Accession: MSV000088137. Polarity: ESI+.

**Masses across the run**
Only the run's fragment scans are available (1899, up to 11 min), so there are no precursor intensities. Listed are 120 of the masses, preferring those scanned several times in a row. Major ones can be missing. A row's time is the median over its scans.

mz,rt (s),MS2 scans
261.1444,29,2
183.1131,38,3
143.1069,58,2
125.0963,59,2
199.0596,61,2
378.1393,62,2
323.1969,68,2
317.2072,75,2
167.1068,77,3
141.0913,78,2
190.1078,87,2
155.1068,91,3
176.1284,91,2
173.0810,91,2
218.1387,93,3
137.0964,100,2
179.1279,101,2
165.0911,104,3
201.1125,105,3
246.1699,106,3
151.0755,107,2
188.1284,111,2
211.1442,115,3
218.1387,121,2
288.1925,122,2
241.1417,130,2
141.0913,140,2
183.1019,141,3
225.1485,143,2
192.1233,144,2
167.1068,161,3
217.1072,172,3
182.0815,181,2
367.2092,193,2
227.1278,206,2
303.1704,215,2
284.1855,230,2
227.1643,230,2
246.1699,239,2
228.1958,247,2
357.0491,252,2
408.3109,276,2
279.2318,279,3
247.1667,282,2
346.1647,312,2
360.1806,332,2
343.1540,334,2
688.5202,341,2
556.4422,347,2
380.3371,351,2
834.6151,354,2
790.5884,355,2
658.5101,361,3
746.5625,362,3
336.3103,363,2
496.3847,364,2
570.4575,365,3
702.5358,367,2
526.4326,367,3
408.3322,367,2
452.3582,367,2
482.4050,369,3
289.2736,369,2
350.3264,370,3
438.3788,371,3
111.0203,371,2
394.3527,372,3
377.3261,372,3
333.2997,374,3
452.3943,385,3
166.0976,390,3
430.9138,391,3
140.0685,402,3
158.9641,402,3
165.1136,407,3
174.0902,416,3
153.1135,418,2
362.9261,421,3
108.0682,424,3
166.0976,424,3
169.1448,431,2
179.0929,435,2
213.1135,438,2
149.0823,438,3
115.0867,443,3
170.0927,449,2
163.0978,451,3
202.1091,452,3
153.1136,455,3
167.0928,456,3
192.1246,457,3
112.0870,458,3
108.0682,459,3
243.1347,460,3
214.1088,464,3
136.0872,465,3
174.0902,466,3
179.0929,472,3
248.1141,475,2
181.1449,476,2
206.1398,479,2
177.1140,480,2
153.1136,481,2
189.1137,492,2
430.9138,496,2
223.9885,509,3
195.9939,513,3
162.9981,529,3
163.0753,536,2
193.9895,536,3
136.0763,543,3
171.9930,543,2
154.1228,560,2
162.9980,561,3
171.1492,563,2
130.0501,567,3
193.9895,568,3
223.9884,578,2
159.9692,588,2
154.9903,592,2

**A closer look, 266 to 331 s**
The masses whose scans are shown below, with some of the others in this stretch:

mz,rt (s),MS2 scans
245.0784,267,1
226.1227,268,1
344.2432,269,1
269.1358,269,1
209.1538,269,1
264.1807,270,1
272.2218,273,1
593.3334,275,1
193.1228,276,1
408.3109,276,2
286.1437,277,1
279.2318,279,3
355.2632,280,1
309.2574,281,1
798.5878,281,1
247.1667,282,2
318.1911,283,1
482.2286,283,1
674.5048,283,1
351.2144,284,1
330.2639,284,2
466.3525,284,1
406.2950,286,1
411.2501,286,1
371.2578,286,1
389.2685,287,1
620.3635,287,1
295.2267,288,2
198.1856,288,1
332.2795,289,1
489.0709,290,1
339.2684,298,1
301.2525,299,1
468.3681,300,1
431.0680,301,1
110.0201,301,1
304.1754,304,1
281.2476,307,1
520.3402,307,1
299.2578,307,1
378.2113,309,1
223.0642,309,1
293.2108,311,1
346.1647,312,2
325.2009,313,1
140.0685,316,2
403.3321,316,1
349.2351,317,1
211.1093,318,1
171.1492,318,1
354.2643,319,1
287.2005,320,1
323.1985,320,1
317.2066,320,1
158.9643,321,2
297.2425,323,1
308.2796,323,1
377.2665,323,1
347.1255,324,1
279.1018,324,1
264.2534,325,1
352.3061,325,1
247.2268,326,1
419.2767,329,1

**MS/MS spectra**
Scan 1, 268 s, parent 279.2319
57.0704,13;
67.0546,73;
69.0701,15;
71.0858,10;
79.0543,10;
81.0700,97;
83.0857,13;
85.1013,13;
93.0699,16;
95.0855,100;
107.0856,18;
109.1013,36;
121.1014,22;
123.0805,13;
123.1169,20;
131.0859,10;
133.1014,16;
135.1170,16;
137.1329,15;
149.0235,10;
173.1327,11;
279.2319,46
The ion is C18H31O2+.
Fragment ions: 279.2319 C18H31O2+ (precursor); 137.1329 C10H17+; 135.1170 C10H15+; 133.1014 C10H13+; 131.0859 C10H11+; 123.1169 C9H15+; 123.0805 C8H11O+; 121.1014 C9H13+; 109.1013 C8H13+; 107.0856 C8H11+; 95.0855 C7H11+; 93.0699 C7H9+; 85.1013 C6H13+; 83.0857 C6H11+; 81.0700 C6H9+; 79.0543 C6H7+; 71.0858 C5H11+; 69.0701 C5H9+; 67.0546 C5H7+; 57.0704 C4H9+

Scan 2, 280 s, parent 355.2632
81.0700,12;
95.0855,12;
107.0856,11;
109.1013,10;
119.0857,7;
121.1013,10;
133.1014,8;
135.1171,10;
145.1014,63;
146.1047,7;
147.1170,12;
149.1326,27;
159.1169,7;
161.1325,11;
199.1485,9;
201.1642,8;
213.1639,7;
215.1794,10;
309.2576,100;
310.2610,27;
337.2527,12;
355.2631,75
The ion is C24H35O2+. Likely class: Steroids and steroid derivatives.
Fragment ions: 355.2631 C24H35O2+ (precursor); 337.2527 C24H33O+; 309.2576 C23H33+; 215.1794 C16H23+; 213.1639 C16H21+; 201.1642 C15H21+; 199.1485 C15H19+; 161.1325 C12H17+; 159.1169 C12H15+; 149.1326 C11H17+; 147.1170 C11H15+; 145.1014 C11H13+; 135.1171 C10H15+; 133.1014 C10H13+; 121.1013 C9H13+; 119.0857 C9H11+; 109.1013 C8H13+; 107.0856 C8H11+; 95.0855 C7H11+; 81.0700 C6H9+

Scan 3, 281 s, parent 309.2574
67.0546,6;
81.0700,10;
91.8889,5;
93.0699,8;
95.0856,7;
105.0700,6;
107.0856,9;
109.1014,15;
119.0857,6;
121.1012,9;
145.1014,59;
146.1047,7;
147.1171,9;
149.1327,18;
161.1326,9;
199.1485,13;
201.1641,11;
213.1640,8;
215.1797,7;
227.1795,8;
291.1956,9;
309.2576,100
The ion is C23H33+. Possibly formed in the source.
Fragment ions: 309.2576 C23H33+ (precursor); 227.1795 C17H23+; 215.1797 C16H23+; 213.1640 C16H21+; 201.1641 C15H21+; 199.1485 C15H19+; 161.1326 C12H17+; 149.1327 C11H17+; 147.1171 C11H15+; 145.1014 C11H13+; 121.1012 C9H13+; 119.0857 C9H11+; 109.1014 C8H13+; 107.0856 C8H11+; 105.0700 C8H9+; 95.0856 C7H11+; 93.0699 C7H9+; 81.0700 C6H9+; 67.0546 C5H7+

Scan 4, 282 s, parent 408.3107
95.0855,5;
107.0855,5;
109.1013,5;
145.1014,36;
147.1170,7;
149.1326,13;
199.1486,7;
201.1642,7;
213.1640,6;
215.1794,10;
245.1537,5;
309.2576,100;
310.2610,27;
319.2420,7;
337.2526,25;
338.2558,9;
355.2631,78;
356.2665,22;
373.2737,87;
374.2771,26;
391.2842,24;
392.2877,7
[M+NH4]+ of C24H38O4. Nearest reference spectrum 12-Ketolithocholic acid, CC(CCC(=O)O)C1CCC2C3CCC4CC(O)CCC4(C)C3CC(=O)C12C; the fit is partial, so an isomer is as likely.
Fragment ions: 391.2842 C24H39O4+; 373.2737 C24H37O3+; 355.2631 C24H35O2+; 337.2526 C24H33O+; 309.2576 C23H33+; 215.1794 C16H23+; 213.1640 C16H21+; 201.1642 C15H21+; 199.1486 C15H19+; 149.1326 C11H17+; 147.1170 C11H15+; 145.1014 C11H13+; 109.1013 C8H13+; 107.0855 C8H11+; 95.0855 C7H11+

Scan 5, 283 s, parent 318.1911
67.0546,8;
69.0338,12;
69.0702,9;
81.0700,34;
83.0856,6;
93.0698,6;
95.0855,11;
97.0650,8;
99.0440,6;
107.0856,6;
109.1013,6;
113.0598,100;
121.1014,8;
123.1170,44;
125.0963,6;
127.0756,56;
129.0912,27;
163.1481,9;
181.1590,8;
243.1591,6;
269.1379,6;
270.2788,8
Likely formula C15H24O6 ([M+NH4]+, ion C15H28NO6+).
Fragment ions: 269.1379 C14H21O5+; 243.1591 C13H23O4+; 181.1590 C12H21O+; 163.1481 C12H19+; 129.0912 C7H13O2+; 127.0756 C7H11O2+; 125.0963 C8H13O+; 123.1170 C9H15+; 121.1014 C9H13+; 113.0598 C6H9O2+; 109.1013 C8H13+; 107.0856 C8H11+; 99.0440 C5H7O2+; 97.0650 C6H9O+; 95.0855 C7H11+; 93.0698 C7H9+; 83.0856 C6H11+; 81.0700 C6H9+; 69.0702 C5H9+; 69.0338 C4H5O+; 67.0546 C5H7+

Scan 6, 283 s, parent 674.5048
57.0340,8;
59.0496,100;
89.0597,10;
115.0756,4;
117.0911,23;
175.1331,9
C33H68O12, seen as [M+NH4]+; assigned to PPG (11), CC(O)COC(C)COC(C)COC(C)COC(C)COC(C)COC(C)COC(C)COC(C)COC(C)COC(C)CO.
Fragment ions: 175.1331 C9H19O3+; 117.0911 C6H13O2+; 115.0756 C6H11O2+; 89.0597 C4H9O2+ from *COC(C)CO; 59.0496 C3H7O+; 57.0340 C3H5O+
Ranked candidates for C33H68O12 [M+NH4]+: PPG (11), CC(O)COC(C)COC(C)COC(C)COC(C)COC(C)COC(C)COC(C)COC(C)COC(C)COC(C)CO 0.91; none of these 0.09

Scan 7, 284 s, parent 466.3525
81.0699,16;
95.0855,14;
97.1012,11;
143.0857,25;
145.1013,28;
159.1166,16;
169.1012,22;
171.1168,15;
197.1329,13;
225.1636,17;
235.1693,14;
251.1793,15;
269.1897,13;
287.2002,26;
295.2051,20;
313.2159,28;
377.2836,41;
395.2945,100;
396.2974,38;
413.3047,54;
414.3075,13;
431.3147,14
Level 3: related to the [M+NH4]+ ion of trihydroxycholestanoic acid, CC(CCCC(C)C1CCC2C3C(O)CC4CC(O)CCC4(C)C3CC(O)C12C)C(=O)O, with -H2 (-2.0157 Da). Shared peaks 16, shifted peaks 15. So [M+NH4]+ of C27H44O5. The formula is firmer than the structure.
Fragment ions: 413.3047 C27H41O3+; 395.2945 C27H39O2+; 377.2836 C27H37O+; 251.1793 C19H23+; 235.1693 C15H23O2+; 225.1636 C17H21+; 197.1329 C15H17+; 171.1168 C13H15+; 169.1012 C13H13+; 159.1166 C12H15+; 145.1013 C11H13+; 143.0857 C11H11+; 97.1012 C7H13+; 95.0855 C7H11+; 81.0699 C6H9+

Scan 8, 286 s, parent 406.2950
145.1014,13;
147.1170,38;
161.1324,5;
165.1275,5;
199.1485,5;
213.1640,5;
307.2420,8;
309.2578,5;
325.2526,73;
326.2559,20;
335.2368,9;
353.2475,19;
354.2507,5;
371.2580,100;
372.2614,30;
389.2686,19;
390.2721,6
The ion is C24H40NO4+.
Fragment ions: 389.2686 C24H37O4+; 371.2580 C24H35O3+; 353.2475 C24H33O2+; 335.2368 C24H31O+; 325.2526 C23H33O+; 309.2578 C23H33+; 307.2420 C23H31+; 213.1640 C16H21+; 199.1485 C15H19+; 165.1275 C11H17O+; 161.1324 C12H17+; 147.1170 C11H15+; 145.1014 C11H13+

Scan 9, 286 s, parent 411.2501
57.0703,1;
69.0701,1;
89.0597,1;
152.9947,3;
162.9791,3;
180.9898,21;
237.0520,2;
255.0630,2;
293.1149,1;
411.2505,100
Likely formula C24H36O4 ([M+Na]+, ion C24H36NaO4+). Likely class: Steroids and steroid derivatives. Another ion of the same compound would help confirm this.
Fragment ions: 411.2505 C24H36NaO4+ (precursor); 255.0630 C13H12NaO4+; 69.0701 C5H9+; 57.0703 C4H9+

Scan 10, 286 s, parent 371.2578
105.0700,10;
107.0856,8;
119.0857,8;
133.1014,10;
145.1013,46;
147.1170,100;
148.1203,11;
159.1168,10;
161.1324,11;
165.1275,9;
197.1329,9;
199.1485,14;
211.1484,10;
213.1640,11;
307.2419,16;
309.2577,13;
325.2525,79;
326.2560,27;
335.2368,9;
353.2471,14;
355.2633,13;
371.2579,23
The ion is C24H35O3+.
Fragment ions: 371.2579 C24H35O3+ (precursor); 353.2471 C24H33O2+; 335.2368 C24H31O+; 325.2525 C23H33O+; 309.2577 C23H33+; 307.2419 C23H31+; 213.1640 C16H21+; 211.1484 C16H19+; 199.1485 C15H19+; 197.1329 C15H17+; 165.1275 C11H17O+; 161.1324 C12H17+; 159.1168 C12H15+; 147.1170 C11H15+; 145.1013 C11H13+; 133.1014 C10H13+; 119.0857 C9H11+; 107.0856 C8H11+; 105.0700 C8H9+

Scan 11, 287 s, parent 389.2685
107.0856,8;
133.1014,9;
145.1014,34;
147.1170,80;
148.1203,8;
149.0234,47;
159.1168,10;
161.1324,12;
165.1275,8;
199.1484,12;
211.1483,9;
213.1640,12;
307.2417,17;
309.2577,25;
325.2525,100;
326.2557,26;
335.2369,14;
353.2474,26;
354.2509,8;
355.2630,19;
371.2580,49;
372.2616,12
Elutes with scan 9, and together they fit one molecule, C24H36O4, as [M+Na]+ there and [M+H]+ here. So this ion is probably C24H37O4+.
Fragment ions: 371.2580 C24H35O3+; 353.2474 C24H33O2+; 335.2369 C24H31O+; 325.2525 C23H33O+; 309.2577 C23H33+; 307.2417 C23H31+; 213.1640 C16H21+; 211.1483 C16H19+; 199.1484 C15H19+; 165.1275 C11H17O+; 161.1324 C12H17+; 159.1168 C12H15+; 149.0234 C8H5O3+; 147.1170 C11H15+; 145.1014 C11H13+; 133.1014 C10H13+; 107.0856 C8H11+

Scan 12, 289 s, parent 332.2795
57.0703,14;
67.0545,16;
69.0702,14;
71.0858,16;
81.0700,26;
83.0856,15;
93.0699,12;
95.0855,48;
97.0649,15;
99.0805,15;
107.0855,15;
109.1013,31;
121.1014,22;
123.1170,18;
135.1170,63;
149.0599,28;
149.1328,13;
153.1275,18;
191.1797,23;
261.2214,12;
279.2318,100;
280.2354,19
Likely formula C18H34O4 ([M+NH4]+, ion C18H38NO4+).
Fragment ions: 279.2318 C18H31O2+; 261.2214 C18H29O+; 153.1275 C10H17O+; 149.1328 C11H17+; 135.1170 C10H15+; 123.1170 C9H15+; 121.1014 C9H13+; 109.1013 C8H13+; 107.0855 C8H11+; 99.0805 C6H11O+; 97.0649 C6H9O+; 95.0855 C7H11+; 93.0699 C7H9+; 83.0856 C6H11+; 81.0700 C6H9+; 71.0858 C5H11+; 69.0702 C5H9+; 67.0545 C5H7+; 57.0703 C4H9+

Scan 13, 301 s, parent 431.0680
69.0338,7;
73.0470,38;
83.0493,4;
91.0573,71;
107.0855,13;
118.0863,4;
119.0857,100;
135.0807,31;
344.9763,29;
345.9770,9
Small ions: 135.0807 C9H11O+, 119.0857 C9H11+, 107.0855 C8H11+, 69.0338 C4H5O+. No formula scored well. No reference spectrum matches.

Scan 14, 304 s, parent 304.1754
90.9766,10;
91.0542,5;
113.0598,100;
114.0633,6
[M+NH4]+ of C14H22O6, probably C=C(C)C(=O)OCCOCCOCCOC(=O)C(=C)C.
Fragment ions: 113.0598 C6H9O2+ from *CCOC(=O)C(=C)C; 91.0542 C7H7+
Ranked candidates for C14H22O6 [M+NH4]+: C=C(C)C(=O)OCCOCCOCCOC(=O)C(=C)C 0.74; none of these 0.26

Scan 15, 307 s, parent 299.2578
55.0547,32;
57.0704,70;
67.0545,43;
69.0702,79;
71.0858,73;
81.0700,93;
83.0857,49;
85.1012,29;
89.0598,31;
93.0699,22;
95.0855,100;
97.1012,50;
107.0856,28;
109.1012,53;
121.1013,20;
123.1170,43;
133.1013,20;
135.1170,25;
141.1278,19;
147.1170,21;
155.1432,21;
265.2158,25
Likely formula C18H34O3 ([M+H]+, ion C18H35O3+).
Fragment ions: 265.2158 C17H29O2+; 155.1432 C10H19O+; 147.1170 C11H15+; 141.1278 C9H17O+; 135.1170 C10H15+; 133.1013 C10H13+; 123.1170 C9H15+; 121.1013 C9H13+; 109.1012 C8H13+; 107.0856 C8H11+; 97.1012 C7H13+; 95.0855 C7H11+; 93.0699 C7H9+; 85.1012 C6H13+; 83.0857 C6H11+; 81.0700 C6H9+; 71.0858 C5H11+; 69.0702 C5H9+; 67.0545 C5H7+; 57.0704 C4H9+; 55.0547 C4H7+

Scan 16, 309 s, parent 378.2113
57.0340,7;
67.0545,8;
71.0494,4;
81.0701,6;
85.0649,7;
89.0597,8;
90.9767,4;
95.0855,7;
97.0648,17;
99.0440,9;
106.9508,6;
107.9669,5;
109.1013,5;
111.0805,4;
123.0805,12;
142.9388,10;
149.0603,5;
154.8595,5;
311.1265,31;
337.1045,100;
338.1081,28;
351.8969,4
Best ion formula, uncertain: C17H32NO8+. This scan alone may not settle the call. Some main peaks are unassigned, so the spectrum may be mixed.

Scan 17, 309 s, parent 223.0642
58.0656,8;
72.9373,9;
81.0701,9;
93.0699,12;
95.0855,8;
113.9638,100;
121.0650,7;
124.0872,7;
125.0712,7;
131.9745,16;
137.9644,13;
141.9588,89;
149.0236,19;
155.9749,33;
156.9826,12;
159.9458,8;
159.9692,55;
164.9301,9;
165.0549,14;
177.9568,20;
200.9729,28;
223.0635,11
Likely inorganic or metal-containing ion.

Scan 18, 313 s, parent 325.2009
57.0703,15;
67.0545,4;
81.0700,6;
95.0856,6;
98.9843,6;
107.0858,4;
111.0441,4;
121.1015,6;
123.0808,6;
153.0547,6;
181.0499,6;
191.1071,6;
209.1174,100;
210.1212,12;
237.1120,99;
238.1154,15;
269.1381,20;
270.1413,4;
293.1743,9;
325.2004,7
Likely formula C18H28O5 ([M+H]+, ion C18H29O5+).
Fragment ions: 325.2004 C18H29O5+ (precursor); 293.1743 C17H25O4+; 269.1381 C14H21O5+; 237.1120 C13H17O4+; 209.1174 C12H17O3+; 191.1071 C12H15O2+; 181.0499 C9H9O4+; 153.0547 C8H9O3+; 123.0808 C8H11O+; 121.1015 C9H13+; 111.0441 C6H7O2+; 107.0858 C8H11+; 95.0856 C7H11+; 81.0700 C6H9+; 67.0545 C5H7+; 57.0703 C4H9+

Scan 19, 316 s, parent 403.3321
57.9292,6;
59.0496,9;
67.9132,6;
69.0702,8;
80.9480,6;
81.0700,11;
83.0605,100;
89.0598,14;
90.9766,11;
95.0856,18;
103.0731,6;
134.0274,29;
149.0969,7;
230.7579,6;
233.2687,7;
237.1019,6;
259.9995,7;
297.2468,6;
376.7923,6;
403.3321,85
Best ion formula, uncertain: C25H43N2O2+.
Fragment ions: 403.3321 C25H43N2O2+ (precursor); 149.0969 C10H13O+; 95.0856 C7H11+; 83.0605 C4H7N2+; 81.0700 C6H9+; 69.0702 C5H9+; 59.0496 C3H7O+

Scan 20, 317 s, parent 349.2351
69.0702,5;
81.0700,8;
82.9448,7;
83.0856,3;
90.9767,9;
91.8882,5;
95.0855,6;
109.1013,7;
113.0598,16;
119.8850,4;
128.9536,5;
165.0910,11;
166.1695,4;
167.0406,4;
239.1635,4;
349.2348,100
Best ion formula, uncertain: C19H34NaO4+. Possibly formed in the source.
Fragment ions: 349.2348 C19H34NaO4+ (precursor); 239.1635 C14H23O3+; 165.0910 C10H13O2+; 113.0598 C6H9O2+; 109.1013 C8H13+; 95.0855 C7H11+; 83.0856 C6H11+; 81.0700 C6H9+; 69.0702 C5H9+

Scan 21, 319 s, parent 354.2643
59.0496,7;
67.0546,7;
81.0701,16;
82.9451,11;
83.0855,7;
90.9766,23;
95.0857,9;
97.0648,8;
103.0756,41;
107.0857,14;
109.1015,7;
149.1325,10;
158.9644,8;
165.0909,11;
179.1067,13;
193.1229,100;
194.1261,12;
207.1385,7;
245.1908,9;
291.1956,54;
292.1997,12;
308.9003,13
Likely formula C20H32O4 ([M+NH4]+, ion C20H36NO4+).
Fragment ions: 291.1956 C18H27O3+; 245.1908 C17H25O+; 207.1385 C13H19O2+; 193.1229 C12H17O2+; 179.1067 C11H15O2+; 165.0909 C10H13O2+; 149.1325 C11H17+; 109.1015 C8H13+; 107.0857 C8H11+; 103.0756 C5H11O2+; 97.0648 C6H9O+; 95.0857 C7H11+; 83.0855 C6H11+; 81.0701 C6H9+; 67.0546 C5H7+; 59.0496 C3H7O+

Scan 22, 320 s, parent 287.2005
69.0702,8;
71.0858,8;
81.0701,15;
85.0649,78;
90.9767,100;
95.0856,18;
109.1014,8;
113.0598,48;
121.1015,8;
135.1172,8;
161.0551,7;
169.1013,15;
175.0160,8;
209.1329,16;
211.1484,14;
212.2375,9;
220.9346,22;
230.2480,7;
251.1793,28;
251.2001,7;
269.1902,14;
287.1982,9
Best ion formula, uncertain: C19H27O2+. This spectrum alone may not be enough to confirm it.
Fragment ions: 287.1982 C19H27O2+ (precursor); 269.1902 C19H25O+; 251.1793 C19H23+; 211.1484 C16H19+; 209.1329 C16H17+; 169.1013 C13H13+; 135.1172 C10H15+; 121.1015 C9H13+; 113.0598 C6H9O2+; 109.1014 C8H13+; 95.0856 C7H11+; 85.0649 C5H9O+; 81.0701 C6H9+; 71.0858 C5H11+; 69.0702 C5H9+

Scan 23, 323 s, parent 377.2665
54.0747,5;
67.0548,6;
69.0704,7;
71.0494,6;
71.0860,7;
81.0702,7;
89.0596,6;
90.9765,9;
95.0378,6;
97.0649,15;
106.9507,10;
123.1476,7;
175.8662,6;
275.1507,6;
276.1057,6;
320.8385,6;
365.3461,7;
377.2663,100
Best ion formula, uncertain: C21H38NaO4+. Another ion of the same compound would help confirm this.

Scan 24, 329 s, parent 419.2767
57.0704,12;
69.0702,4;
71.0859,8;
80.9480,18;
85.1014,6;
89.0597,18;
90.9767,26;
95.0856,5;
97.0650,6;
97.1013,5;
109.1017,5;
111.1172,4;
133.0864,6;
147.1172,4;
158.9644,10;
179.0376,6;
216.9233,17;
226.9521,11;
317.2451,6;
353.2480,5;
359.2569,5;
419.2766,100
Best ion formula, uncertain: C23H40NaO5+. This scan alone may not settle the call.

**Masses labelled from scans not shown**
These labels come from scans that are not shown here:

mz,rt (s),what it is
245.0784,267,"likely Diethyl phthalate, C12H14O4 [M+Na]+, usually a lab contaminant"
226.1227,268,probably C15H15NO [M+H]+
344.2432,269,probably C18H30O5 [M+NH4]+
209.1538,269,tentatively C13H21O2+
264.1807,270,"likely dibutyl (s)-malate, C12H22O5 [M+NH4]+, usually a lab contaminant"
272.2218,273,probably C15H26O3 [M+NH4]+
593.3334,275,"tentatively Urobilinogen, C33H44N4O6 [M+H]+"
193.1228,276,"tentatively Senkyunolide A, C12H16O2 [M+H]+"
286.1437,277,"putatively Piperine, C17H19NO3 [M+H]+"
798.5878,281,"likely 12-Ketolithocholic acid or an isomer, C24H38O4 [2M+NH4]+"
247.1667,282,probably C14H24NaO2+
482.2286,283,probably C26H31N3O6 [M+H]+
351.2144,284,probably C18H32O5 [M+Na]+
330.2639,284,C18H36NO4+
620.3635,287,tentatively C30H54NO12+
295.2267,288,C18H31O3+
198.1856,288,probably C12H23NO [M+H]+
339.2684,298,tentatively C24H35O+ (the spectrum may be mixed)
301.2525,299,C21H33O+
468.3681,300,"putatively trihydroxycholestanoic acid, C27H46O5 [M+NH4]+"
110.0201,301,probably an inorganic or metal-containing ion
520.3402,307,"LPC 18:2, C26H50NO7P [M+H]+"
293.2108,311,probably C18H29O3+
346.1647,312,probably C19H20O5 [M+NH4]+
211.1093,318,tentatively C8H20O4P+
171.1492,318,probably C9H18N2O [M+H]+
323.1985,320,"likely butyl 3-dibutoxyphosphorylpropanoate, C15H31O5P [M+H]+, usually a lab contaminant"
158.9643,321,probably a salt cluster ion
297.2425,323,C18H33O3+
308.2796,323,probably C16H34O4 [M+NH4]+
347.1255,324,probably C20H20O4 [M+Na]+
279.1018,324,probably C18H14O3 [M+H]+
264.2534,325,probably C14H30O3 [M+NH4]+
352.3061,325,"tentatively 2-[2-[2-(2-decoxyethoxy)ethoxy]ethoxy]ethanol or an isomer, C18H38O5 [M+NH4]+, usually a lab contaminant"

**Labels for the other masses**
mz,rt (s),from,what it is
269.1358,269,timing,"probably [M+Na]+ of the molecule that gives 264.1807 (likely dibutyl (s)-malate), usually a lab contaminant"
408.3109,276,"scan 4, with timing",probably [M+NH4]+ of the molecule that gives 798.5878 (likely 12-Ketolithocholic acid or an isomer)
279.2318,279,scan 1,C18H31O2+
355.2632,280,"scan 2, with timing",probably [M+H-2H2O]+ of the molecule that gives 798.5878 (likely 12-Ketolithocholic acid or an isomer)
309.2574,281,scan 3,probably C23H33+
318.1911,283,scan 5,probably C15H24O6 [M+NH4]+
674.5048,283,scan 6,"PPG (11), C33H68O12 [M+NH4]+, usually a lab contaminant"
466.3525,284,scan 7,probably C27H44O5 [M+NH4]+
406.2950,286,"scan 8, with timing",probably [M+NH4]+ of the molecule that gives 411.2501 (C24H36O4)
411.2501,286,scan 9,probably C24H36O4 [M+Na]+
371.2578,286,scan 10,C24H35O3+
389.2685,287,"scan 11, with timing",probably [M+H]+ of the molecule that gives 411.2501 (C24H36O4)
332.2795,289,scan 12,probably C18H34O4 [M+NH4]+
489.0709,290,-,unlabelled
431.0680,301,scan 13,unlabelled
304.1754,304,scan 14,"likely C=C(C)C(=O)OCCOCCOCCOC(=O)C(=C)C, C14H22O6 [M+NH4]+, usually a lab contaminant"
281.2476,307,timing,probably [M+H-H2O]+ of the molecule that gives 299.2578 (C18H34O3)
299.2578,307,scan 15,probably C18H34O3 [M+H]+
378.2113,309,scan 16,tentatively C17H32NO8+ (the spectrum may be mixed)
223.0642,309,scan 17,probably an inorganic or metal-containing ion
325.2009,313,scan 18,probably C18H28O5 [M+H]+
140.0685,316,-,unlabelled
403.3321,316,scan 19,tentatively C25H43N2O2+
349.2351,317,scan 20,tentatively C19H34NaO4+
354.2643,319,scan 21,probably C20H32O4 [M+NH4]+
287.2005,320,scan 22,tentatively C19H27O2+
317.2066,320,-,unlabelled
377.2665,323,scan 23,tentatively C21H38NaO4+
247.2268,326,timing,probably [M+H]+ of the molecule that gives 264.2534 (C14H30O3)
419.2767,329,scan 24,tentatively C23H40NaO5+

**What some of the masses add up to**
- At 270 s, 2 masses probably come from one molecule, likely dibutyl (s)-malate (C12H22O5), usually a lab contaminant: 264.1807 [M+NH4]+ and 269.1358 [M+Na]+.
- At 281 s, 3 masses probably come from one molecule, likely 12-Ketolithocholic acid or an isomer (C24H38O4): 798.5878 [2M+NH4]+, 408.3109 [M+NH4]+ and 355.2632 [M+H-2H2O]+.
- At 286 s, 3 masses probably come from one molecule, C24H36O4: 411.2501 [M+Na]+, 389.2685 [M+H]+ and 406.2950 [M+NH4]+.
- At 307 s, 2 masses probably come from one molecule, C18H34O3: 299.2578 [M+H]+ and 281.2476 [M+H-H2O]+.
- At 325 s, 2 masses probably come from one molecule, C14H30O3: 264.2534 [M+NH4]+ and 247.2268 [M+H]+.